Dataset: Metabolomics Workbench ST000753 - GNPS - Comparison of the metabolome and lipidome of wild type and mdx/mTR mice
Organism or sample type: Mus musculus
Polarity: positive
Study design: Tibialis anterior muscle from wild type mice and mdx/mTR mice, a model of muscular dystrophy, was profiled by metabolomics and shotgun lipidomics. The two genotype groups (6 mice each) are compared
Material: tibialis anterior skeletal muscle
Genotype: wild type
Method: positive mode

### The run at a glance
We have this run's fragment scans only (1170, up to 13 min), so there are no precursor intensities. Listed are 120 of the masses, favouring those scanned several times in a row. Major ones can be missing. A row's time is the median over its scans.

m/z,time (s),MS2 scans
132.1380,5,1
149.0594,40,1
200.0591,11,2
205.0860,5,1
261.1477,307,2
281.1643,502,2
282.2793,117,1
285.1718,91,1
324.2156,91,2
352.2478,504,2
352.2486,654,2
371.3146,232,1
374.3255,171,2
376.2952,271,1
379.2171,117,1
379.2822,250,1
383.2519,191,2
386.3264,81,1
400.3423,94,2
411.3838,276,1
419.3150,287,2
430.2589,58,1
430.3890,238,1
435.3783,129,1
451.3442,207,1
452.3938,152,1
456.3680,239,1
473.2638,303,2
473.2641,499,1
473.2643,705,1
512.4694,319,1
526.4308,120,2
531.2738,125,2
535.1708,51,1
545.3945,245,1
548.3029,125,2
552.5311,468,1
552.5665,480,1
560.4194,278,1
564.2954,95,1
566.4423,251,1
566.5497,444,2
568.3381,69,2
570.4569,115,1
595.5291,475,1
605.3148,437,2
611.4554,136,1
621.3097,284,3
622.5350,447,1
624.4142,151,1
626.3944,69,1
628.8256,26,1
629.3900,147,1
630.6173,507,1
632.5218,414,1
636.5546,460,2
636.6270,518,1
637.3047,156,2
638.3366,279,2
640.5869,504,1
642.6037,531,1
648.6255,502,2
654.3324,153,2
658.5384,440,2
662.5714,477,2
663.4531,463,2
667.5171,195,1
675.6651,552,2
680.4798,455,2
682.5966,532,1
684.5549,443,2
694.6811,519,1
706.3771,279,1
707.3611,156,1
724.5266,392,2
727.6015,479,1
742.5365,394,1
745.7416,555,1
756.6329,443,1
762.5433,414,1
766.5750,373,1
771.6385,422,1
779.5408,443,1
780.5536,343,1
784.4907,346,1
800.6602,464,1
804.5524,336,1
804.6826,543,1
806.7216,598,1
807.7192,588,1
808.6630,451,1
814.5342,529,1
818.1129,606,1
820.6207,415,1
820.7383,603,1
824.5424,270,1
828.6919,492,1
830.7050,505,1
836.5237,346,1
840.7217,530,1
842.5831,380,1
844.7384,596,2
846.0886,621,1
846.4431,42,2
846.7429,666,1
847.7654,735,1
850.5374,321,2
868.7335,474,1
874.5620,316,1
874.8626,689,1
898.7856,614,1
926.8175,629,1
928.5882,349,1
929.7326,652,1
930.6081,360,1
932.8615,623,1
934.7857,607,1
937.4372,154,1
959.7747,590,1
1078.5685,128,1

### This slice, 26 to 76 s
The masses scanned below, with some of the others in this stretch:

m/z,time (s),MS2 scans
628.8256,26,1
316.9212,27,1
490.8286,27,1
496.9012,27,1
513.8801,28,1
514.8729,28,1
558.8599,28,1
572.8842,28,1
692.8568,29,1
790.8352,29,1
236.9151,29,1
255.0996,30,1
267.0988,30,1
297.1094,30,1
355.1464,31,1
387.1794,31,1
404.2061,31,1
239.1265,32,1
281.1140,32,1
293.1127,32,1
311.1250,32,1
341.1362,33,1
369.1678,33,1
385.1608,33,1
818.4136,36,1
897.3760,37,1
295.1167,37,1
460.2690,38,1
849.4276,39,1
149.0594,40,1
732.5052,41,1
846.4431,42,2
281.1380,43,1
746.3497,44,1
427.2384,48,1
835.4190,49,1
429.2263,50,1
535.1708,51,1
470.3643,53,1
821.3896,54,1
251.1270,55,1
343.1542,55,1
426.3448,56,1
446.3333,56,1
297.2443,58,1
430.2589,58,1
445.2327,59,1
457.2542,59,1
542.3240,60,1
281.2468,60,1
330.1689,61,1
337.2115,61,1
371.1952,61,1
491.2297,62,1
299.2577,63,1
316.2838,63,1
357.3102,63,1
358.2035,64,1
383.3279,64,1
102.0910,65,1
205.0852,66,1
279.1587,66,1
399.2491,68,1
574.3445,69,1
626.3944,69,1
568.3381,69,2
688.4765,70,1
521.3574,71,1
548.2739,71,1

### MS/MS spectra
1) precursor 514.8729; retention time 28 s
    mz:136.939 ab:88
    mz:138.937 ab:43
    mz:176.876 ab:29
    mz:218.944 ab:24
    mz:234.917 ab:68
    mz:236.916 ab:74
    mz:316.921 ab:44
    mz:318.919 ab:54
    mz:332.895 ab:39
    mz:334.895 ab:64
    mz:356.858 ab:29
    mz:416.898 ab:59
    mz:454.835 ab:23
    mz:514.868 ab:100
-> Reads as inorganic or metal-containing ion. Estimated probability 0.80.

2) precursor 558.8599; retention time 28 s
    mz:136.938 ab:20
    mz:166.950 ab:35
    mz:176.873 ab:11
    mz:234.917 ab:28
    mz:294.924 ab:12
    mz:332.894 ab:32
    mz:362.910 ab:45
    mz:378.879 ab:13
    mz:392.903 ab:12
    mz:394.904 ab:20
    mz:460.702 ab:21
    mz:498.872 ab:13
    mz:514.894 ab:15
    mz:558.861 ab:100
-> Reads as inorganic or metal-containing ion. Estimated probability 0.65.

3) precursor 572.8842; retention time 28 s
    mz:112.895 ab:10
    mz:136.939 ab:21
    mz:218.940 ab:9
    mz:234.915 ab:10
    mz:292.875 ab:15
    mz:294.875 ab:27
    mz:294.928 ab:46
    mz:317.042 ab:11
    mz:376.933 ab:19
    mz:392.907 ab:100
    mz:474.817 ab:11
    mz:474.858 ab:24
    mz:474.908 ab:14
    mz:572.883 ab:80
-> Reads as inorganic or metal-containing ion. Estimated probability 0.65.

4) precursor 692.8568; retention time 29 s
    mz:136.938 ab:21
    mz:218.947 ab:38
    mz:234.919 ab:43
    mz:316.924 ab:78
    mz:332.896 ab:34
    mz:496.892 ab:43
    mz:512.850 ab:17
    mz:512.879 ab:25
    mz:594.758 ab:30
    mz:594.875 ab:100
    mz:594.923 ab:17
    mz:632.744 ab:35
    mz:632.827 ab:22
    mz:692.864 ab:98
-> Reads as inorganic or metal-containing ion. Estimated probability 0.65.

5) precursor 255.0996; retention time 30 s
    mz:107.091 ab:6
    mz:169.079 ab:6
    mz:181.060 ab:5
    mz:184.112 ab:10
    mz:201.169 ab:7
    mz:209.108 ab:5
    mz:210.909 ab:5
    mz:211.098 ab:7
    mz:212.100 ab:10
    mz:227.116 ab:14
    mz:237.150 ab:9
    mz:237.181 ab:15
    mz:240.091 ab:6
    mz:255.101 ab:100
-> No confident formula. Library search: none.

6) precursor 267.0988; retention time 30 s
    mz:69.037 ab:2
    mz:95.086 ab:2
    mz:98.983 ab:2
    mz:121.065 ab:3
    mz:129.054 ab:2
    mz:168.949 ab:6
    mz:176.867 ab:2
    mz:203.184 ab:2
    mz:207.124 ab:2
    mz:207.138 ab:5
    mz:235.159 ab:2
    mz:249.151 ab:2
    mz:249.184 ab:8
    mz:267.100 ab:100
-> Small ions: 121.065 C8H9O+, 95.086 C7H11+. No confident formula. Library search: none.

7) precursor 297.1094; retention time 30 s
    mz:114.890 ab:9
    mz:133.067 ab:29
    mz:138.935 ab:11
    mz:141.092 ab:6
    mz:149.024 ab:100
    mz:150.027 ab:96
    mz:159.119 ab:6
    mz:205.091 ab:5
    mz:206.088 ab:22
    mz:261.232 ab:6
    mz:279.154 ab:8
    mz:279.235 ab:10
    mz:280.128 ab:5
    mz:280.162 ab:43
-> Best ion formula, uncertain: C18H17O4+.

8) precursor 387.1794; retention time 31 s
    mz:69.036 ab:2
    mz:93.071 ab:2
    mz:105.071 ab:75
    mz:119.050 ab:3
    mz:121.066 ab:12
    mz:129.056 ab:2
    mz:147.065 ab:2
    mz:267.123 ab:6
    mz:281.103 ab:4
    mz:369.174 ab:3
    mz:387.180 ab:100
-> The ion is C22H27O6+. This scan alone may not settle the call.

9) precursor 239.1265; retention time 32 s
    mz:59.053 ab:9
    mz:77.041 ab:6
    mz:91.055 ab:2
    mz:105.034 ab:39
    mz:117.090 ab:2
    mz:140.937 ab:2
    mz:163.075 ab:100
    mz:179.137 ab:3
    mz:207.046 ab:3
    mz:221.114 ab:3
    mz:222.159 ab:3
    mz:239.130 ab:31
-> Ranked ion formulas (unconfirmed): C13H19O4+ 0.78. Top candidate: [M+H]+ of C13H18O4. If C13H19O4+: assigned ions: 163.075 C10H11O2+, 105.034 C7H5O+. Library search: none.

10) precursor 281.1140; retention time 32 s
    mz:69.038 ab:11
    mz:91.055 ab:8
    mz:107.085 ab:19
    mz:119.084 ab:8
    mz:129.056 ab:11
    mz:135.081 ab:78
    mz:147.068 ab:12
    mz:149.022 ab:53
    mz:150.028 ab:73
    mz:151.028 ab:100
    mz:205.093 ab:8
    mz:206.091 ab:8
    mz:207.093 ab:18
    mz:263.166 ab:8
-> Best ion formula, uncertain: C13H17N2O5+. The call may need more than this one scan. Estimated probability 0.62.
Fragment ions:
  91.055 C7H7+ loss of C6H10N2O5
  107.085 C8H11+ loss of C5H6N2O5
  135.081 C9H11O+ loss of C4H6N2O4
  147.068 C9H9NO+•
  149.022 C8H5O3+ loss of C5H12N2O2
Chance of each structure for C13H16N2O5 [M+H]+:
  H-phe-asp-oh, NC(Cc1ccccc1)C(=O)NC(CC(=O)O)C(=O)O: 0.40
  not listed: 0.60

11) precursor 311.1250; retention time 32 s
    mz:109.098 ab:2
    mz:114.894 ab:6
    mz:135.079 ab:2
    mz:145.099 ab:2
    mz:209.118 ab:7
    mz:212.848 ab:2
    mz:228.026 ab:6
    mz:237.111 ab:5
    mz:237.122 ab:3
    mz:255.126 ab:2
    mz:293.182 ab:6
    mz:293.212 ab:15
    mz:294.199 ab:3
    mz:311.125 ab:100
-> Best ion formula, uncertain: C14H19N2O6+. The call may need more than this one scan.

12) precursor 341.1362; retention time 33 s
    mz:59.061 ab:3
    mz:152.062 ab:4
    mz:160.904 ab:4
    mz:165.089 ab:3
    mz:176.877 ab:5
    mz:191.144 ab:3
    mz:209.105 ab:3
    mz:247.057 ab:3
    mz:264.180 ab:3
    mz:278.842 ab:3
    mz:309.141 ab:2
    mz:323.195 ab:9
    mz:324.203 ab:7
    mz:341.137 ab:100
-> Small ions: 59.061 C2H7N2+. No confident formula. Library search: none.

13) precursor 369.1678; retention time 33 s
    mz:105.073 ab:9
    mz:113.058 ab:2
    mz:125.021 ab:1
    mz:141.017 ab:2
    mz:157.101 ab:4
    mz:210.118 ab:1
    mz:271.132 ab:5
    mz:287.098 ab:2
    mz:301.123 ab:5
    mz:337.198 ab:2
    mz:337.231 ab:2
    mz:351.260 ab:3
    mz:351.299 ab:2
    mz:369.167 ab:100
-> Small ions: 157.101 C12H13+. No confident formula. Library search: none.

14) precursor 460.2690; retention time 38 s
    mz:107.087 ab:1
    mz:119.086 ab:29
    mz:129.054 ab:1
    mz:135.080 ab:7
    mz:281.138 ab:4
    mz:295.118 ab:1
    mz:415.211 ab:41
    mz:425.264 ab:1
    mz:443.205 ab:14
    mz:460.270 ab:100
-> Best ion formula, uncertain: C26H38NO6+. Estimated probability 0.59.
Fragment ions:
  119.086 C9H11+
  135.080 C9H11O+
  281.138 C15H21O5+ loss of C11H17NO
  415.211 C24H31O6+ loss of C2H7N
  460.270 C26H38NO6+ precursor

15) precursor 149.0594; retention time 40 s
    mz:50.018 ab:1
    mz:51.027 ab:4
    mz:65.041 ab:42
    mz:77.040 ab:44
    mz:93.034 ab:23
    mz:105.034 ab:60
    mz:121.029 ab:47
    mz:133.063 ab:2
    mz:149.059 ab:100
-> Best ion formula, uncertain: C9H9O2+. The call may need more than this one scan.

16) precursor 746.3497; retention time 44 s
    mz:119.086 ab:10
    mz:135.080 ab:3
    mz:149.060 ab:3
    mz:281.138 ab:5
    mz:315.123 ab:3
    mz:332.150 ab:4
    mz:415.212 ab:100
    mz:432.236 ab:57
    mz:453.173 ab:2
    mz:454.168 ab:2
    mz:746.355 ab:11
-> Small ions: 119.086 C9H11+. Ranked ion formulas (unconfirmed): C35H57NO14P+ 0.19. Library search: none.

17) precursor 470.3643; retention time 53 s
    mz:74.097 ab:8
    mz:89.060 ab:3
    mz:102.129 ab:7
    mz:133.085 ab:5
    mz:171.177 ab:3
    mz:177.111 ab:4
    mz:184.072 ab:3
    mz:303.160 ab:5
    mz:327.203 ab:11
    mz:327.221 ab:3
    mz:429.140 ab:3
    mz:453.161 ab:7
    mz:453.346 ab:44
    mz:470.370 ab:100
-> Small ions: 89.060 C4H9O2+, 74.097 C4H12N+. No confident formula. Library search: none.

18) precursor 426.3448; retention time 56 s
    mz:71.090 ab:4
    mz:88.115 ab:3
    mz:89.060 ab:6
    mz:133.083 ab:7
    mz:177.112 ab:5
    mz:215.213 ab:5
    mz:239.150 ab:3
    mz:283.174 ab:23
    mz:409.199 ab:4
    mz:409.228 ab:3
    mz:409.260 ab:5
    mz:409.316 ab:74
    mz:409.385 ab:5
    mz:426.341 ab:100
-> [M+NH4]+ of C21H44O7; best candidate, uncertain: CCCCCCCCCOCCOCCOCCOCCOCCOCCO. Estimated probability 0.50. Likely class: Organooxygen compounds.
Fragment ions:
  89.060 C4H9O2+
  177.112 C8H17O4+
  239.150 C10H23O6+ loss of C11H25NO
  283.174 C12H27O7+ loss of C9H21N
  409.316 C21H45O7+ loss of NH3
  426.341 C21H48NO7+ precursor
Chance of each structure for C21H44O7 [M+NH4]+:
  CCCCCCCCCOCCOCCOCCOCCOCCOCCO: 0.50
  not listed: 0.50

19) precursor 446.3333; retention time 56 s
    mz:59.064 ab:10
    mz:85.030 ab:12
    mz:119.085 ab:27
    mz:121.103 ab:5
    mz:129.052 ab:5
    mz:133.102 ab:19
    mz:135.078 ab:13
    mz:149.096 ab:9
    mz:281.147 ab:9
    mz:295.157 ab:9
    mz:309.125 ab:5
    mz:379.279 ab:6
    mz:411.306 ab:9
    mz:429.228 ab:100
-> Small ions: 149.096 C10H13O+, 133.102 C10H13+, 119.085 C9H11+. No confident formula. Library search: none.

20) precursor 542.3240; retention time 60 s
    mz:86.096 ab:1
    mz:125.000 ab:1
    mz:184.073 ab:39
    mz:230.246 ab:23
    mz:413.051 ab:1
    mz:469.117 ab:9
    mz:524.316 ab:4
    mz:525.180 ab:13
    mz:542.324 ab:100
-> Probably LPC 20:5, C28H48NO7P, as [M+H]+. Estimated probability 0.77.
Fragment ions:
  184.073 C5H15NO4P+
  230.246 C14H32NO+
  524.316 C28H47NO6P+ loss of H2O
  542.324 C28H49NO7P+ precursor

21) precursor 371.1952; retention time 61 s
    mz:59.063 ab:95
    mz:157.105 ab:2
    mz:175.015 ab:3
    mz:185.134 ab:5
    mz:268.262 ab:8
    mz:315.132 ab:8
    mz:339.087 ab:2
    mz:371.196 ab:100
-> Best ion formula, uncertain: C21H27N2O4+. Another ion of the same compound would help confirm this.

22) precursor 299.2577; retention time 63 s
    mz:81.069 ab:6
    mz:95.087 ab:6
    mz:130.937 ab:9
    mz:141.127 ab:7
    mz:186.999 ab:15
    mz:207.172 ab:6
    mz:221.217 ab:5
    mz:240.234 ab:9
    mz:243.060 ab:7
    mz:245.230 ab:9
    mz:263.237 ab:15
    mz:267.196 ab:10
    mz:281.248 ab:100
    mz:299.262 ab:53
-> Mass differences fit H2O to 281.248, 2 H2O to 263.237. Ranked ion formulas (unconfirmed): C18H35O3+ 0.91. If C18H35O3+: fragments: 281.248 C18H33O2+, 263.237 C18H31O+, 141.127 C9H17O+, 81.069 C6H9+. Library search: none.

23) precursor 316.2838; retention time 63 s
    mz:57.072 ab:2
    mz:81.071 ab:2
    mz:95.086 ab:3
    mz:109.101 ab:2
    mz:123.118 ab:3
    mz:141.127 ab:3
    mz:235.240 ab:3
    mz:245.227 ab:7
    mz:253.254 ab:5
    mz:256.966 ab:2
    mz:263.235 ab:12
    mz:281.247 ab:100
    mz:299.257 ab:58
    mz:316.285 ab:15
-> Likely formula C18H34O3 ([M+NH4]+, ion C18H38NO3+). Estimated probability 0.98. Likely class: Fatty Acyls.
Fragment ions:
  245.227 C18H29+
  281.247 C18H33O2+ loss of H2O + NH3
  299.257 C18H35O3+ loss of NH3
  316.285 C18H38NO3+ precursor
Chance of each structure for C18H34O3 [M+NH4]+:
  10-Oxooctadecanoic acid, CCCCCCCCC(=O)CCCCCCCCC(=O)O: 0.19
  FA 18:1+1O, CCCCCCCCC1OC1CCCCCCCC(=O)O: 0.13
  9-Oxooctadecanoic acid, CCCCCCCCCC(=O)CCCCCCCC(=O)O: 0.10
  8-oxo-octadecanoic acid, CCCCCCCCCCC(=O)CCCCCCC(=O)O: 0.03
  12-Oxooctadecanoic acid, CCCCCCC(=O)CCCCCCCCCCC(=O)O: 0.03
  not listed: 0.52

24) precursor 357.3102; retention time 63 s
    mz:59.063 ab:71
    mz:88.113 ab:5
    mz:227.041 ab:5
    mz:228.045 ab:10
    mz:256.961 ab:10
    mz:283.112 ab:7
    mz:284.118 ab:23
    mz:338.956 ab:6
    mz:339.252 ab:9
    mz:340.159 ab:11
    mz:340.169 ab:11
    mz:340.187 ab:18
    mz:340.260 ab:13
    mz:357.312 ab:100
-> Best ion formula, uncertain: C20H41N2O3+. Another ion of the same compound would help confirm this.

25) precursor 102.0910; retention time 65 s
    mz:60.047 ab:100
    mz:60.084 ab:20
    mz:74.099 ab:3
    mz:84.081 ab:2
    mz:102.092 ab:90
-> Best ion formula, uncertain: C5H12NO+.

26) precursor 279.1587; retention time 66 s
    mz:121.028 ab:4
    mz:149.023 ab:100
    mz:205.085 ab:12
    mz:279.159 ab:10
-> Likely formula C16H22O4 ([M+H]+, ion C16H23O4+). Estimated probability 0.90. Likely class: Benzene and substituted derivatives.
Fragment ions:
  121.028 C7H5O2+ loss of C9H18O2
  149.023 C8H5O3+ loss of C8H18O
  205.085 C12H13O3+ loss of C4H10O
  279.159 C16H23O4+ precursor

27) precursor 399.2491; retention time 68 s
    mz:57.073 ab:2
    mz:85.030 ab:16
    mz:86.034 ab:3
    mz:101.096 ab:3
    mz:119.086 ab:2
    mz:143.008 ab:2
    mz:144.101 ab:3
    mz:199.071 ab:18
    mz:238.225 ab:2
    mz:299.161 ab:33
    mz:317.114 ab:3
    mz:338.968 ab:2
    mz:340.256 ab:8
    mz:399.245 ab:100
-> The ion is C18H40O7P+. This scan alone may not settle the call.

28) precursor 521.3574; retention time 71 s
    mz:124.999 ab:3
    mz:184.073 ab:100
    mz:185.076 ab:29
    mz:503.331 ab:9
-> Ranked ion formulas (unconfirmed): C29H49N2O6+ 0.15. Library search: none.

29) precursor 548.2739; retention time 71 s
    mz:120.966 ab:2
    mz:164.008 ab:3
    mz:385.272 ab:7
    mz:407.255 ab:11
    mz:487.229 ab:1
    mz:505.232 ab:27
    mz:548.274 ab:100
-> Tentatively the lipid LPE 22:6 (C27H44NO7P, [M+Na]+). Estimated probability 0.67.
Fragment ions:
  164.008 C2H8NNaO4P+
  407.255 C25H36NaO3+ loss of C2H8NO4P
  505.232 C25H39NaO7P+ loss of C2H5N
  548.274 C27H44NNaO7P+ precursor

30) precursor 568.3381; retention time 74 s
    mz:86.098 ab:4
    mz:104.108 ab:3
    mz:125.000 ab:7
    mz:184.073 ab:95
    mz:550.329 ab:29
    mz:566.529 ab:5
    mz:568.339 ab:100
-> Level 3: LPC 22:6 | C30H50NO7P | [M+H]+.
Fragment ions:
  125.000 C2H6O4P+
  184.073 C5H15NO4P+
  550.329 C30H49NO6P+ loss of H2O
  568.339 C30H51NO7P+ precursor

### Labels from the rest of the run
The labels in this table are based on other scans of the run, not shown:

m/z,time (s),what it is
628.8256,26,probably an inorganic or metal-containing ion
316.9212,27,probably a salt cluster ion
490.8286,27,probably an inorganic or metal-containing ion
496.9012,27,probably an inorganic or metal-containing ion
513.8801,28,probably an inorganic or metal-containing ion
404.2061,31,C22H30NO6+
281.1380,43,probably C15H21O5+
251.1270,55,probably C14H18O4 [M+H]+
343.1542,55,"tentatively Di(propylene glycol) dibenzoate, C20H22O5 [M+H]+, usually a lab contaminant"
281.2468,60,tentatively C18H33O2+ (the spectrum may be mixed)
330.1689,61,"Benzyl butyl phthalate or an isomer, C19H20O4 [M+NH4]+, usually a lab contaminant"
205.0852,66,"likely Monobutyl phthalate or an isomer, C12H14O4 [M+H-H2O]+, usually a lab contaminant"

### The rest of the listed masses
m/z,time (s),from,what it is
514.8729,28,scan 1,probably an inorganic or metal-containing ion
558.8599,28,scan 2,probably an inorganic or metal-containing ion
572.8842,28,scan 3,probably an inorganic or metal-containing ion
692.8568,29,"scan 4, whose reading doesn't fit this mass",not assigned
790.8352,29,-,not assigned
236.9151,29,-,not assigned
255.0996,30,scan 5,not assigned
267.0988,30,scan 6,not assigned
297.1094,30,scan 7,tentatively C18H17O4+
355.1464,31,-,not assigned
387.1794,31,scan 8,probably C22H27O6+
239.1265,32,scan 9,not assigned
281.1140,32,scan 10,tentatively C13H17N2O5+
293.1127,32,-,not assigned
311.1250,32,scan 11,tentatively C14H19N2O6+
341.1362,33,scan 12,not assigned
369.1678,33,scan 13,not assigned
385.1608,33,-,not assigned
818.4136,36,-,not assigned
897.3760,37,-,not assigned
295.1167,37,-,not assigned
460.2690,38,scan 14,tentatively C26H38NO6+
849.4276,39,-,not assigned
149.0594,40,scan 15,tentatively C9H9O2+
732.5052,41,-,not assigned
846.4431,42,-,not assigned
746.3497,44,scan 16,not assigned
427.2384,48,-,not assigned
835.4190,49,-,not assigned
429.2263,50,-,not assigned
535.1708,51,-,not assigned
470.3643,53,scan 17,not assigned
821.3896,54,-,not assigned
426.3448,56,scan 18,"tentatively CCCCCCCCCOCCOCCOCCOCCOCCOCCO, C21H44O7 [M+NH4]+, usually a lab contaminant"
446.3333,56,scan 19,not assigned
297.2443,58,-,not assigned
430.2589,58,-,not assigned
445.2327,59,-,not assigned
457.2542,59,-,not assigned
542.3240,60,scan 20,"likely LPC 20:5, C28H48NO7P [M+H]+"
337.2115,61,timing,probably [M+K]+ of the molecule that gives 316.2838 (C18H34O3)
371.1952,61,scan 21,tentatively C21H27N2O4+
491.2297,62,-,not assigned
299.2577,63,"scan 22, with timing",probably [M+H]+ of the molecule that gives 316.2838 (C18H34O3)
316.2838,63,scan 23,probably C18H34O3 [M+NH4]+
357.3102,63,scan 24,tentatively C20H41N2O3+
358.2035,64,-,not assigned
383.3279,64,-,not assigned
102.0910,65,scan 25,tentatively C5H12NO+
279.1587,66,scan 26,probably C16H22O4 [M+H]+
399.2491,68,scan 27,probably C18H40O7P+
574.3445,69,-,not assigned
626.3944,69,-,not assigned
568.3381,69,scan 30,"LPC 22:6, C30H50NO7P [M+H]+"
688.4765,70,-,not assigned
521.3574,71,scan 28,not assigned
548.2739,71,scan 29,"tentatively LPE 22:6, C27H44NO7P [M+Na]+"

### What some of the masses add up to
- At 63 s, 3 masses probably come from one molecule, C18H34O3: 316.2838 [M+NH4]+, 299.2577 [M+H]+ and 337.2115 [M+K]+.